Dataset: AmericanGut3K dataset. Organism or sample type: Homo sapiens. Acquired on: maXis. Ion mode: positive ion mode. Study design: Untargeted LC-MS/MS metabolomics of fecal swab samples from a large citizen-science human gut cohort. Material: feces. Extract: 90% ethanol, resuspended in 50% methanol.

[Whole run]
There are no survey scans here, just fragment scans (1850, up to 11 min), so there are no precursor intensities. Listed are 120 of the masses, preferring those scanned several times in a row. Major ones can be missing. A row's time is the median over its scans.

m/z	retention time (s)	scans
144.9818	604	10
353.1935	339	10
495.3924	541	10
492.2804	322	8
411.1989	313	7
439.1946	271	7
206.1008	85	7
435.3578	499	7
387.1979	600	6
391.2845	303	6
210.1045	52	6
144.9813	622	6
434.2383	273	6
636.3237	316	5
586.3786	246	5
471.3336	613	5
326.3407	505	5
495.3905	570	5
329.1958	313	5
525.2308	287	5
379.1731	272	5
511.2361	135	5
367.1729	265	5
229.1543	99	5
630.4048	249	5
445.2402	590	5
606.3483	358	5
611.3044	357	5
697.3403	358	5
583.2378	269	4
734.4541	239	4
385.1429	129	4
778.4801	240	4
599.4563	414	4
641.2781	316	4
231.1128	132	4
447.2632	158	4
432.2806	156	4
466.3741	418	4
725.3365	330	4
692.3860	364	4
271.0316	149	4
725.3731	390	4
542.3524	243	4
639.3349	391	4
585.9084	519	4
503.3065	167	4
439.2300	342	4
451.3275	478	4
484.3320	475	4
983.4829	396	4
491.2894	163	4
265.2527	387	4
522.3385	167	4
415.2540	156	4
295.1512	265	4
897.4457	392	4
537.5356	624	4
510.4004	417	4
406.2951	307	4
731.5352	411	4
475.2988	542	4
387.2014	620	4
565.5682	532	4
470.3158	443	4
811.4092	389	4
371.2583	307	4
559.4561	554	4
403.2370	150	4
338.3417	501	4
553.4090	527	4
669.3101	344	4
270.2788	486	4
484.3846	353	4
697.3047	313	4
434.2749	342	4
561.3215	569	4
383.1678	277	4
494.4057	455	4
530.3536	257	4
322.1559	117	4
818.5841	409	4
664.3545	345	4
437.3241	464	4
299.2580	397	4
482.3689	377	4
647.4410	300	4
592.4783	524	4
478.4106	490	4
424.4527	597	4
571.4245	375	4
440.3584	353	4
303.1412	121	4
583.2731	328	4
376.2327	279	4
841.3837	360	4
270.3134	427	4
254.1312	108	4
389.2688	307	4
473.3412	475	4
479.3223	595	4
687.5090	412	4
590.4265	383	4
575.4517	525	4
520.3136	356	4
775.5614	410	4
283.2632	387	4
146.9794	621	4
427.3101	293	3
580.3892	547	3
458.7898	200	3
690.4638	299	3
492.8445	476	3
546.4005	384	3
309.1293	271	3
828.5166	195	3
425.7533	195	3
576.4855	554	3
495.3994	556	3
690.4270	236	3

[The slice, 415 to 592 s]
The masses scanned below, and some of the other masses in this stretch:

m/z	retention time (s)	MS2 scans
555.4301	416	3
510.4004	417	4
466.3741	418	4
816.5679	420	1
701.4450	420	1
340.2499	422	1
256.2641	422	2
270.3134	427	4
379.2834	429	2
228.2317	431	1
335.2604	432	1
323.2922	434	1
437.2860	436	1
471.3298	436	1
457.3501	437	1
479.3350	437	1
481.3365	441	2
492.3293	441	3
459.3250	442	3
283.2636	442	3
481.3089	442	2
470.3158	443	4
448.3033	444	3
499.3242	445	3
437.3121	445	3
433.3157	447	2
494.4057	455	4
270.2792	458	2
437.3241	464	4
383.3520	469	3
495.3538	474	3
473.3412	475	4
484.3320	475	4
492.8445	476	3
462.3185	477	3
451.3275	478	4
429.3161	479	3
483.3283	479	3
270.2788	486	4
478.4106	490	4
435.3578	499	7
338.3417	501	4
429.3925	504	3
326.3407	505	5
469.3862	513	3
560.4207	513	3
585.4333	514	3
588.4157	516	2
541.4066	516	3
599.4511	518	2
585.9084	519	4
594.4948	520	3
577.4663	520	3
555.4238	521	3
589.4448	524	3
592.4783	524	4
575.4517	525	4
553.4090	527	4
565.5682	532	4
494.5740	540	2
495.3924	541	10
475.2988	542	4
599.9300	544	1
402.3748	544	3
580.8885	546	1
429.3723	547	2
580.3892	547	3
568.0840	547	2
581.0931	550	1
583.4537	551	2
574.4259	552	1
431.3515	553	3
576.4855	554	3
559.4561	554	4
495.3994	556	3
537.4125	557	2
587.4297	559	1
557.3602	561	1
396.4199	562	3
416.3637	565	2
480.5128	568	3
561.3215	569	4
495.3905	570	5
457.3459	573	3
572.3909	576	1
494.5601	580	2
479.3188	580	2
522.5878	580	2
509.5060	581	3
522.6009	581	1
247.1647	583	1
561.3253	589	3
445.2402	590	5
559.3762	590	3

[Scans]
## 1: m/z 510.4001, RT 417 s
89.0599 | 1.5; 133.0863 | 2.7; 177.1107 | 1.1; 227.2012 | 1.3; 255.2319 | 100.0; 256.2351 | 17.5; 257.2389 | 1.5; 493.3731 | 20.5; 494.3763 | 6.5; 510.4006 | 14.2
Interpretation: [M+NH4]+ of C26H52O8; a weak lead is CCCCCCCCCCCCCC(=O)OCCOCCOCCOCCOCCOCCO or something close to it.
Assigned peaks:
- 255.2319: C16H31O2+
- 493.3731: C26H53O8+ loss of NH3
- 510.4006: C26H56NO8+ precursor

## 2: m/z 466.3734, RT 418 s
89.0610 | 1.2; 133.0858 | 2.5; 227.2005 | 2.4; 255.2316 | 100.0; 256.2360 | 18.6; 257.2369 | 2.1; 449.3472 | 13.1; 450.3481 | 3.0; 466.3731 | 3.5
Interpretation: [M+NH4]+ of C24H48O7; a weak lead is CCCCCCCCCCCCCC(=O)OCCOCCOCCOCCOCCO or something close to it.
Assigned peaks:
- 255.2316: C16H31O2+
- 449.3472: C24H49O7+ loss of NH3
- 466.3731: C24H52NO7+ precursor

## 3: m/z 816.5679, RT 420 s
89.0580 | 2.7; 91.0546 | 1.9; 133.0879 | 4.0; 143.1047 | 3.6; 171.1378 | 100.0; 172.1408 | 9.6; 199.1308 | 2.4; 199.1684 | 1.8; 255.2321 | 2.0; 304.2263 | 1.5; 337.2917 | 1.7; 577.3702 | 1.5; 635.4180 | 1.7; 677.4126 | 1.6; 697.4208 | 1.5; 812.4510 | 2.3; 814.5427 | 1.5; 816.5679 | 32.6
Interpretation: Best ion formula, uncertain: C40H82NO15+. Another ion of the same compound would help confirm this.
Assigned peaks:
- 171.1378: C10H19O2+
- 816.5679: C40H82NO15+ precursor

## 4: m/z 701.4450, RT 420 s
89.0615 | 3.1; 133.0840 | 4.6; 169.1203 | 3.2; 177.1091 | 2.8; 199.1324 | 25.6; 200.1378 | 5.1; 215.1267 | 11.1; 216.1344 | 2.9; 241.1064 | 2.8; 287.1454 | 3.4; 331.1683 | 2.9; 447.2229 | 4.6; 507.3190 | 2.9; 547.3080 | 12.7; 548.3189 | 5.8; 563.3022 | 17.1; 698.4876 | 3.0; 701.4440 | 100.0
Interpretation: Best ion formula, uncertain: C35H66NaO12+. Another ion of the same compound would help confirm this.
Assigned peaks:
- 169.1203: C8H18NaO2+
- 199.1324: C11H19O3+
- 215.1267: C11H19O4+
- 241.1064: C12H17O5+
- 287.1454: C12H24NaO6+
- 331.1683: C23H23O2+
- 447.2229: C21H35O10+
- 701.4440: C35H66NaO12+ precursor

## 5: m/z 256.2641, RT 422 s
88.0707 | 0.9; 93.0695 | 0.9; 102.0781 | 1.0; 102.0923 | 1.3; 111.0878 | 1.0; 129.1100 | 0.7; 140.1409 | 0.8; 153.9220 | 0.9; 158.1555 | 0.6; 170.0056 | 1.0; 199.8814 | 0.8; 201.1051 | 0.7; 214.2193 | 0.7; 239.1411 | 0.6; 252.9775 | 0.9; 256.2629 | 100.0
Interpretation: Composition C16H34NO+; not identified further. This scan alone may not settle the call.

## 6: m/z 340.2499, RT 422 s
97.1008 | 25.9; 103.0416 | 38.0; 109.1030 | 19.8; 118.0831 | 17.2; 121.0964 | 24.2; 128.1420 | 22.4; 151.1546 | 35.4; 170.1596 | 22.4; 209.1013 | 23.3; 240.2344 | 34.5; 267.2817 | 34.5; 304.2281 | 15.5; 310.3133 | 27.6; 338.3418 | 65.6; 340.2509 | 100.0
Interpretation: Neutral losses: 2 H2O to 304.2281. Low-mass fragments fit 121.0964 C4H13N2O2+, 97.1008 C7H13+. No formula scored well. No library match.

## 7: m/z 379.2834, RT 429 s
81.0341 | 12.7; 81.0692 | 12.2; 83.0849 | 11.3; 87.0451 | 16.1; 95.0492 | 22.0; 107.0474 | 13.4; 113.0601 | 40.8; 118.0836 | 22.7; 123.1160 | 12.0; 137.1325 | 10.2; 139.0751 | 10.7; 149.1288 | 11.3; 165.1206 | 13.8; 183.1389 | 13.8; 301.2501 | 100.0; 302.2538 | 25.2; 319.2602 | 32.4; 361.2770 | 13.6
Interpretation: Ion C23H39O4+, likely [M+H]+ of C23H38O4; structure open.
Assigned peaks:
- 81.0341: C5H5O+
- 81.0692: C6H9+
- 83.0849: C6H11+
- 95.0492: C6H7O+
- 113.0601: C6H9O2+
- 123.1160: C9H15+
- 137.1325: C10H17+
- 139.0751: C8H11O2+
- 301.2501: C21H33O+ loss of C2H6O3
Structure candidates for C23H38O4 [M+H]+, most likely first:
- Persenone A, CCCCCC=CCC=CCCCCCC=CC(=O)CC(O)COC(C)=O: 19%
- not listed: 81%

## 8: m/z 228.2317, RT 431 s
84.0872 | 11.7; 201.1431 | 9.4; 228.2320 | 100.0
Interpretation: Composition C14H30NO+; not identified further. This scan alone may not settle the call.

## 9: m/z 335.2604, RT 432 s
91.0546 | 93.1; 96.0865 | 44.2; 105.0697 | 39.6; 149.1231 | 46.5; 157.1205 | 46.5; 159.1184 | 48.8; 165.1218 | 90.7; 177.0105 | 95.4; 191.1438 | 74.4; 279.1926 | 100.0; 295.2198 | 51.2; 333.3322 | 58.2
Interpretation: Best ion formula, uncertain: C21H35O3+. This scan alone may not settle the call.

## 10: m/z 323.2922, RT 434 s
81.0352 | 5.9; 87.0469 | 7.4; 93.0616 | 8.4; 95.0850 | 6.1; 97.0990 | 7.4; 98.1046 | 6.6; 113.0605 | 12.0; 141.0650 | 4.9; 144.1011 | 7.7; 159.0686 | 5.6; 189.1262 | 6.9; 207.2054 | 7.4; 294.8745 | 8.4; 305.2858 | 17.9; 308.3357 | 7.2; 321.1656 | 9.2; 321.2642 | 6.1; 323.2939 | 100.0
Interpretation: Best ion formula, uncertain: C21H39O2+. This scan alone may not settle the call.

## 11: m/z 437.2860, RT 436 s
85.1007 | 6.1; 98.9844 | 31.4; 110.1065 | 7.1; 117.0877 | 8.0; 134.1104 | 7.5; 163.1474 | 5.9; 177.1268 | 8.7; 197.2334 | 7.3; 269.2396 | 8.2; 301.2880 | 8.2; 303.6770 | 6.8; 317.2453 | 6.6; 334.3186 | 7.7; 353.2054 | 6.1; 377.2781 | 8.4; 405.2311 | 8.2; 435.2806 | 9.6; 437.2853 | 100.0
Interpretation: Best ion formula, uncertain: C23H42NaO6+. This scan alone may not settle the call.

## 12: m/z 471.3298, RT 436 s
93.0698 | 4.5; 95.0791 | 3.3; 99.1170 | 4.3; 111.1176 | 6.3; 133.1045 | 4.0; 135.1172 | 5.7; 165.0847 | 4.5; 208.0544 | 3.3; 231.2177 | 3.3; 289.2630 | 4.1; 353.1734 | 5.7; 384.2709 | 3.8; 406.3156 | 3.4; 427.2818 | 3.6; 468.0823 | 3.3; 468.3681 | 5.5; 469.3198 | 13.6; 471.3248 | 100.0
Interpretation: Best ion formula, uncertain: C24H48NaO7+. Another ion of the same compound would help confirm this.

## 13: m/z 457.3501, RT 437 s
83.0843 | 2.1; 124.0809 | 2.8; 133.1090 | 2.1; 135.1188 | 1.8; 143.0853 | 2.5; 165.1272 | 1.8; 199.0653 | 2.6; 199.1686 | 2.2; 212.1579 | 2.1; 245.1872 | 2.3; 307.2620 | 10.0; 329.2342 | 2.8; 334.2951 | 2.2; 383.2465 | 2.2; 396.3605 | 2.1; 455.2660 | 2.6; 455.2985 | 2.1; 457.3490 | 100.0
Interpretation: Best ion formula, uncertain: C26H49O6+. This scan alone may not settle the call.

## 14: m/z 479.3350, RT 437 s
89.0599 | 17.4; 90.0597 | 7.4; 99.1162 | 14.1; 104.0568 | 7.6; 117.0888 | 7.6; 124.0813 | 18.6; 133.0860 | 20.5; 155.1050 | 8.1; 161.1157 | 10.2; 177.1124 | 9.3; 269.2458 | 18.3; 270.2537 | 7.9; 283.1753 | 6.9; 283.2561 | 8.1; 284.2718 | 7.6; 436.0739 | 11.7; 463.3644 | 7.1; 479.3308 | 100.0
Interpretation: Low-mass fragments fit 99.1162 C7H15+, 89.0599 C4H9O2+. Often a marker: 89.0599 (polyethylene glycol unit); isomers are possible. No formula scored well. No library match.

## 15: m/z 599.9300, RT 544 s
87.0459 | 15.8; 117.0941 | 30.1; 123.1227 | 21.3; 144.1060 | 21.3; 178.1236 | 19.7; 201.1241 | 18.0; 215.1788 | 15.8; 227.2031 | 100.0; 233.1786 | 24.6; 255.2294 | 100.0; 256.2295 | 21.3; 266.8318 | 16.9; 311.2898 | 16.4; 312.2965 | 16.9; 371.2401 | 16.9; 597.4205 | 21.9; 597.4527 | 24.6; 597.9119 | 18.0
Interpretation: No formula scored well. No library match.

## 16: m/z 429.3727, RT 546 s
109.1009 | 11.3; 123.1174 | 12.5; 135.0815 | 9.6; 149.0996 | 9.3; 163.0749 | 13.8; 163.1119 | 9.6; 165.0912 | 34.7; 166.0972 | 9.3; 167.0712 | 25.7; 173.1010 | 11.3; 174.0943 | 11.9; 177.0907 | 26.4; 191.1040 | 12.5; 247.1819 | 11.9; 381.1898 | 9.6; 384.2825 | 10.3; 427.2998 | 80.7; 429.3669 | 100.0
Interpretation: Low-mass fragments fit 163.1119 C11H15O+, 123.1174 C9H15+, 109.1009 C8H13+. No formula scored well. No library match.

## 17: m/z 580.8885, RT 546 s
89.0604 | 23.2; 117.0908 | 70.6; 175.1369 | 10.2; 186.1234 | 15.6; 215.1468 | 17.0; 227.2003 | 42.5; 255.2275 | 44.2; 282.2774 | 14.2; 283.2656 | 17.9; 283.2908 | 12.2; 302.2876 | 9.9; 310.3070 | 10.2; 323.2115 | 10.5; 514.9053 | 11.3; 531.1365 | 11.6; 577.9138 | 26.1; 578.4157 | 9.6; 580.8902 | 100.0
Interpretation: Low-mass fragments fit 89.0604 C4H9O2+. Often a marker: 89.0604 (polyethylene glycol unit); isomers are possible. No formula scored well. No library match.

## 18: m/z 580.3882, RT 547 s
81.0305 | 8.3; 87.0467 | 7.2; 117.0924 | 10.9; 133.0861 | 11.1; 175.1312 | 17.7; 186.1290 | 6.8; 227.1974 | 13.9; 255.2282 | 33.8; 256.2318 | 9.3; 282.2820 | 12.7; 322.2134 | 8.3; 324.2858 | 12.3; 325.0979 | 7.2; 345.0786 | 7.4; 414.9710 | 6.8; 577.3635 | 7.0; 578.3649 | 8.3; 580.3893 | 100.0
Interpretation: No formula scored well. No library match.

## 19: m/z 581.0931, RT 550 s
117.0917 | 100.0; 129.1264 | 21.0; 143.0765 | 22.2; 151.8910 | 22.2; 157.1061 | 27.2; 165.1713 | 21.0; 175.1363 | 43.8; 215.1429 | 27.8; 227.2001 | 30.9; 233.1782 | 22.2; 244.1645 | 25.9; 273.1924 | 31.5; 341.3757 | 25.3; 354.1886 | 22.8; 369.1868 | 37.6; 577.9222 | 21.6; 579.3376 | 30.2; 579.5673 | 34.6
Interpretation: Low-mass fragments fit 117.0917 C6H13O2+. No formula scored well. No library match.

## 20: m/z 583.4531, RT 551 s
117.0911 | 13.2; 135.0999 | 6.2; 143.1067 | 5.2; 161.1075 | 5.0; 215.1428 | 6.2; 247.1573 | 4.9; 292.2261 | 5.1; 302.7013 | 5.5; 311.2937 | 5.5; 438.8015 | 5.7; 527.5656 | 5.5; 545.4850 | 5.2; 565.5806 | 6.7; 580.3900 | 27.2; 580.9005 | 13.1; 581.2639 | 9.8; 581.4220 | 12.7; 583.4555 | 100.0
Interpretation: Low-mass fragments fit 143.1067 C8H15O2+, 117.0911 C6H13O2+. No formula scored well. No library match.

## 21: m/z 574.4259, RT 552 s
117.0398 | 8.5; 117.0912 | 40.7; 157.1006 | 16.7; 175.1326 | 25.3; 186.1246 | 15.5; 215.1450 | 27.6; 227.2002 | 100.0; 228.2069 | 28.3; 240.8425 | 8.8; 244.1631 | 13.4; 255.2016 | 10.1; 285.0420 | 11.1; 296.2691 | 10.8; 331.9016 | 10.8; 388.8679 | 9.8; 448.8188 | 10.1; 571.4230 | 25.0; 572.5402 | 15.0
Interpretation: Low-mass fragments fit 157.1006 C12H13+, 117.0912 C6H13O2+. No formula scored well. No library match.

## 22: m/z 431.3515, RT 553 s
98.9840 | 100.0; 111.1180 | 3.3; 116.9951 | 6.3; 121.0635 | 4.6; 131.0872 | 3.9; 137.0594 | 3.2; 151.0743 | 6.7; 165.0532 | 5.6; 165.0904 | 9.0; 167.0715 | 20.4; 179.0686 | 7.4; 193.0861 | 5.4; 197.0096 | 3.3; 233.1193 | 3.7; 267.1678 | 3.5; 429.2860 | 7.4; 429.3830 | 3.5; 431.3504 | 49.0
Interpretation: Composition C28H47O3+; not identified further. This scan alone may not settle the call. Much of the strong signal is not assigned to this ion.

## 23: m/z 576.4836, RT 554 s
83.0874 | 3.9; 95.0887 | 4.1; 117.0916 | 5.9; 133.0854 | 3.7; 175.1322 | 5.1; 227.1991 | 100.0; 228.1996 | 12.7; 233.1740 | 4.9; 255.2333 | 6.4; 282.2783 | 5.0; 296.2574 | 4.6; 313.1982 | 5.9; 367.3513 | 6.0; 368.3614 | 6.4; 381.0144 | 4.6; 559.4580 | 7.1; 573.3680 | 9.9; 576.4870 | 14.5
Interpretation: Best ion formula, uncertain: C32H66NO7+.
Assigned peaks:
- 117.0916: C6H13O2+
- 175.1322: C9H19O3+
- 227.1991: C14H27O2+
- 233.1740: C12H25O4+
- 282.2783: C18H36NO+
- 296.2574: C18H34NO2+
- 559.4580: C32H63O7+ loss of NH3
- 576.4870: C32H66NO7+ precursor

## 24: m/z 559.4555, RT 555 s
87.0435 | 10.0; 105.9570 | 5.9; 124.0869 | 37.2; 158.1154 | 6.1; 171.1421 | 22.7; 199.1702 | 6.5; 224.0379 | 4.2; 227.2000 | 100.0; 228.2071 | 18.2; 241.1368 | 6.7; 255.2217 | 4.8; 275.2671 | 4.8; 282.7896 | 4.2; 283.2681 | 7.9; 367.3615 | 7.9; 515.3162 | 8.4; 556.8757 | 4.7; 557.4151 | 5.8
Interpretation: Best ion formula, uncertain: C32H63O7+.
Assigned peaks:
- 87.0435: C4H7O2+
- 227.2000: C14H27O2+
Structure candidates for C32H62O7 [M+H]+, most likely first:
- CCCCCCCCCCCC(=O)OCCOCCOCCOCCOC(=O)CCCCCCCCCCC: 14%
- not listed: 86%

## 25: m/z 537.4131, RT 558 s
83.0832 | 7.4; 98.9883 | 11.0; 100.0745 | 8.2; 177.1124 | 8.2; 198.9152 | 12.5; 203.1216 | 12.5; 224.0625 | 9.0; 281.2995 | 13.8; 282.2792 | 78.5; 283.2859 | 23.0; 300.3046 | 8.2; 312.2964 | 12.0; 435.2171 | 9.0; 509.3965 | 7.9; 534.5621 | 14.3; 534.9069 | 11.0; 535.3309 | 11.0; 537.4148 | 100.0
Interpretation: Best ion formula, uncertain: C30H58NaO6+. Another ion of the same compound would help confirm this.

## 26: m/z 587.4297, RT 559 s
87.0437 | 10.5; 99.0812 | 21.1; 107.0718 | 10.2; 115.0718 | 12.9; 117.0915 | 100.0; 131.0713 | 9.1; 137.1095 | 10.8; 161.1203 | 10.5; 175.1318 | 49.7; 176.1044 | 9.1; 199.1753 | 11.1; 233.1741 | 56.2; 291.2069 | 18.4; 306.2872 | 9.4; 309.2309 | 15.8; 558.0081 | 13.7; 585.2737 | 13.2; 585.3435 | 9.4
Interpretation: Best ion formula, uncertain: C36H59O6+. This scan alone may not settle the call.
Assigned peaks:
- 87.0437: C4H7O2+
- 99.0812: C6H11O+
- 117.0915: C6H13O2+
- 175.1318: C9H19O3+
- 233.1741: C12H25O4+

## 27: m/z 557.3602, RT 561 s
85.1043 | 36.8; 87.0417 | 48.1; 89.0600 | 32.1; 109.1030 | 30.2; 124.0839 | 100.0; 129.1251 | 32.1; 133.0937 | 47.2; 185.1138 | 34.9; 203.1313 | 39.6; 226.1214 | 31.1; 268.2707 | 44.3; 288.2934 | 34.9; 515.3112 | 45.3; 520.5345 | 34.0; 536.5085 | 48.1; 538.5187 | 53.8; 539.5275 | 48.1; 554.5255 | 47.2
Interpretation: Neutral losses: C3H6 to 515.3112. Low-mass fragments fit 89.0600 C4H9O2+. Often a marker: 89.0600 (polyethylene glycol unit); isomers are possible. No formula scored well. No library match.

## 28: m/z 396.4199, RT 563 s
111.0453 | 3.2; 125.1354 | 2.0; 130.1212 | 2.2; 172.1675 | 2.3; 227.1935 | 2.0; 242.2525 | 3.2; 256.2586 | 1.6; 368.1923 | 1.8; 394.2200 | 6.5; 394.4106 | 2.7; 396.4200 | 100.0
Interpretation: Best ion formula, uncertain: C26H54NO+.

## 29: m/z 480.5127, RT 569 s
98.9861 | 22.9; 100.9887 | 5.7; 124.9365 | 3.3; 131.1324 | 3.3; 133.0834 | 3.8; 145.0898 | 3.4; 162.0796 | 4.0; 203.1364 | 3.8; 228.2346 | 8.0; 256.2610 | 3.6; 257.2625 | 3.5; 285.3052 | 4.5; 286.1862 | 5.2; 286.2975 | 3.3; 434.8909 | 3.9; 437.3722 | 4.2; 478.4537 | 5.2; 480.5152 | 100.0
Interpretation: Best ion formula, uncertain: C32H66NO+. This scan alone may not settle the call.

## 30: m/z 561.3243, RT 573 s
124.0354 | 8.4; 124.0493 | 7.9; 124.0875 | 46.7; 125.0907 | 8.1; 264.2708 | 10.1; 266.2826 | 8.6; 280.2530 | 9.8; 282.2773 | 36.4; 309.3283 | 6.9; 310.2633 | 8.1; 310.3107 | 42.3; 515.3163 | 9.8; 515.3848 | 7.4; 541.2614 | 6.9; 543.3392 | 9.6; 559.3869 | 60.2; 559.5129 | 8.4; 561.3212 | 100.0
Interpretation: Neutral losses: CH2O2 to 515.3163. No formula scored well. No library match.

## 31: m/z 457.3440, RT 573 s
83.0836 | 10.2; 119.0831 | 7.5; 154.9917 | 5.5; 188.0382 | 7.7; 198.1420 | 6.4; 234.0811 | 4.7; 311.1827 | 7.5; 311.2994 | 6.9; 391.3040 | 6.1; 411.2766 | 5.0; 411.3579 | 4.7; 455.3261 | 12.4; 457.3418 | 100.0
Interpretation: Best ion formula, uncertain: C28H45N2O3+. This scan alone may not settle the call.

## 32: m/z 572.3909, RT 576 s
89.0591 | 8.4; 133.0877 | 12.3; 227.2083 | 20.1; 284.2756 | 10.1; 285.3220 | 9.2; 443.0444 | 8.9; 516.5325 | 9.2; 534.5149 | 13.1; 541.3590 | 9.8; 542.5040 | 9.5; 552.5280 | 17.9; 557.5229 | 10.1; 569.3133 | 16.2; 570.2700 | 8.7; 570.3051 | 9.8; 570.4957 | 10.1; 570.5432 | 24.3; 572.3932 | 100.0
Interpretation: Low-mass fragments fit 89.0591 C4H9O2+. Often a marker: 89.0591 (polyethylene glycol unit); isomers are possible. No formula scored well. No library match.

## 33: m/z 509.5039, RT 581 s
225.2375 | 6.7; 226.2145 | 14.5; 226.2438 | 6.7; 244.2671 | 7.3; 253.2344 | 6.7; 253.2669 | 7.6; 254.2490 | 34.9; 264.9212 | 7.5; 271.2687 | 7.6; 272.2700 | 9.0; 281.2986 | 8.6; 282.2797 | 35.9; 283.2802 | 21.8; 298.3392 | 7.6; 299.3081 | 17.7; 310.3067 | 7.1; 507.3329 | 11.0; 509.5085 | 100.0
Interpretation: No formula scored well. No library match.

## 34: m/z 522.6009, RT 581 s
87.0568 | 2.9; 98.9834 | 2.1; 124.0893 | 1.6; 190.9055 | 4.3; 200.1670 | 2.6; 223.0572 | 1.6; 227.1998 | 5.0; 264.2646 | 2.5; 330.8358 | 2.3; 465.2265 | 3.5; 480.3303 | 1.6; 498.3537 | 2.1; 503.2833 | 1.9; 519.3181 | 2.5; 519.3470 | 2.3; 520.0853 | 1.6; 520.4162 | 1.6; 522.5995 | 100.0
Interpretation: Best ion formula, uncertain: C36H76N+. This scan alone may not settle the call.

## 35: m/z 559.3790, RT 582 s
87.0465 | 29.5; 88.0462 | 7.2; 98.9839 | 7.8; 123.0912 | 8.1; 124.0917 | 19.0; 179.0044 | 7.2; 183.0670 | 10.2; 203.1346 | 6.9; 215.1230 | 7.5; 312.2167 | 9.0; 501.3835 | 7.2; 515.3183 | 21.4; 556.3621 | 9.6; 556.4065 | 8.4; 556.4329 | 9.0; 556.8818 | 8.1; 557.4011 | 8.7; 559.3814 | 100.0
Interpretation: Low-mass fragments fit 123.0912 C7H11N2+. No formula scored well. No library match.

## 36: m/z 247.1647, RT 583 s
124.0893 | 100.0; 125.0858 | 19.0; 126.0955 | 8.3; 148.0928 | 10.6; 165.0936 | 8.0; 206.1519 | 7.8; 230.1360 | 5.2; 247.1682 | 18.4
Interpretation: Composition C11H23N2O4+; not identified further. This scan alone may not settle the call.

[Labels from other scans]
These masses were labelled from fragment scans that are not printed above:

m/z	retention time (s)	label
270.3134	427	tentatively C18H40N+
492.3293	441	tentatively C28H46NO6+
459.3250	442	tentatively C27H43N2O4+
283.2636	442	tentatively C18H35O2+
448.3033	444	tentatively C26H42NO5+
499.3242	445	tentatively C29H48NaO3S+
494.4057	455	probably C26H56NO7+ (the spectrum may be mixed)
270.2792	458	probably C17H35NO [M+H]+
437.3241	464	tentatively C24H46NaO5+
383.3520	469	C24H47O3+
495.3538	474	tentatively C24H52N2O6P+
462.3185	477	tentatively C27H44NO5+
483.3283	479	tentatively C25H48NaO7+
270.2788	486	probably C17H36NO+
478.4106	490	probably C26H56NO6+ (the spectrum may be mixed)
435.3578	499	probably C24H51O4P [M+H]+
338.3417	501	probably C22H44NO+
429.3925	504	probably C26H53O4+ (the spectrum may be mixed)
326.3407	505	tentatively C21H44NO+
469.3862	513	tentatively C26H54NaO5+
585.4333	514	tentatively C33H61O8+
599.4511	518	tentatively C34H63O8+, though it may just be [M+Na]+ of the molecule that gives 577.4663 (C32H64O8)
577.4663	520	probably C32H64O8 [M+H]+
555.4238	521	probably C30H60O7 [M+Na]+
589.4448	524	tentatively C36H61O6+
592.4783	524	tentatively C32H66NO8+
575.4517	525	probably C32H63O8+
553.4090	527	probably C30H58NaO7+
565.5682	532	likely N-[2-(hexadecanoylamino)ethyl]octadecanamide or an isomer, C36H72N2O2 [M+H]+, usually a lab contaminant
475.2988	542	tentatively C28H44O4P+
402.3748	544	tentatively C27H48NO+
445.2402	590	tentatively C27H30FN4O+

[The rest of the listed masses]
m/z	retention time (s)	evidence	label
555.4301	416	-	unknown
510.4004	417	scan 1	tentatively CCCCCCCCCCCCCC(=O)OCCOCCOCCOCCOCCOCCO or an isomer, C26H52O8 [M+NH4]+, usually a lab contaminant
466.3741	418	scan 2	tentatively CCCCCCCCCCCCCC(=O)OCCOCCOCCOCCOCCO or an isomer, C24H48O7 [M+NH4]+, usually a lab contaminant
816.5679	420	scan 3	tentatively C40H82NO15+
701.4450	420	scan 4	tentatively C35H66NaO12+
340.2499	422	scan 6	unknown
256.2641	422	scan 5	probably C16H34NO+
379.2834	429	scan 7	probably C23H38O4 [M+H]+
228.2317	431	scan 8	probably C14H30NO+
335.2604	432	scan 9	tentatively C21H35O3+
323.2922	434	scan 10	tentatively C21H39O2+
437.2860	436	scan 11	tentatively C23H42NaO6+
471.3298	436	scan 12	tentatively C24H48NaO7+
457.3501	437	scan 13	tentatively C26H49O6+
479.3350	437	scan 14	unknown
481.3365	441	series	probably an ethoxylated polymer, one of a series with steps of C2H4O
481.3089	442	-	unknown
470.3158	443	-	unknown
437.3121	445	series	probably an ethoxylated polymer, one of a series with steps of C2H4O
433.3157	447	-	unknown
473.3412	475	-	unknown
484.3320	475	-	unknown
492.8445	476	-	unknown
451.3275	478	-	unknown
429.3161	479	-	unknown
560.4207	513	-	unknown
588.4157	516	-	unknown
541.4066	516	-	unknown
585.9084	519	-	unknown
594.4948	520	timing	probably [M+NH4]+ of the molecule that gives 577.4663 (C32H64O8)
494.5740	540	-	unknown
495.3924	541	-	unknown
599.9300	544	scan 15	unknown
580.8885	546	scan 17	unknown
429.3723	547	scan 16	unknown
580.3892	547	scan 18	unknown
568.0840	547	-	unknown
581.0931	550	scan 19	unknown
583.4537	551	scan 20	unknown
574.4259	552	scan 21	unknown
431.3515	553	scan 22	probably C28H47O3+ (the spectrum may be mixed)
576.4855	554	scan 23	tentatively C32H66NO7+
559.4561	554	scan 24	tentatively C32H63O7+
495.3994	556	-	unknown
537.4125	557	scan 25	tentatively C30H58NaO6+
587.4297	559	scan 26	tentatively C36H59O6+
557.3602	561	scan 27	unknown
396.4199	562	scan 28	tentatively C26H54NO+
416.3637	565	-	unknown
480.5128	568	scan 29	tentatively C32H66NO+
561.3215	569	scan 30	unknown
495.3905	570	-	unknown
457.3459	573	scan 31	tentatively C28H45N2O3+
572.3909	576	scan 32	unknown
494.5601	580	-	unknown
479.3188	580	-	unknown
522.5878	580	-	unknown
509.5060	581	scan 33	unknown
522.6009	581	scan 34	tentatively C36H76N+
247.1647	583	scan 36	probably C11H23N2O4+
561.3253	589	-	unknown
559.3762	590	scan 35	unknown

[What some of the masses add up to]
- At 520 s, 2 masses probably come from one molecule, C32H64O8: 577.4663 [M+H]+ and 594.4948 [M+NH4]+.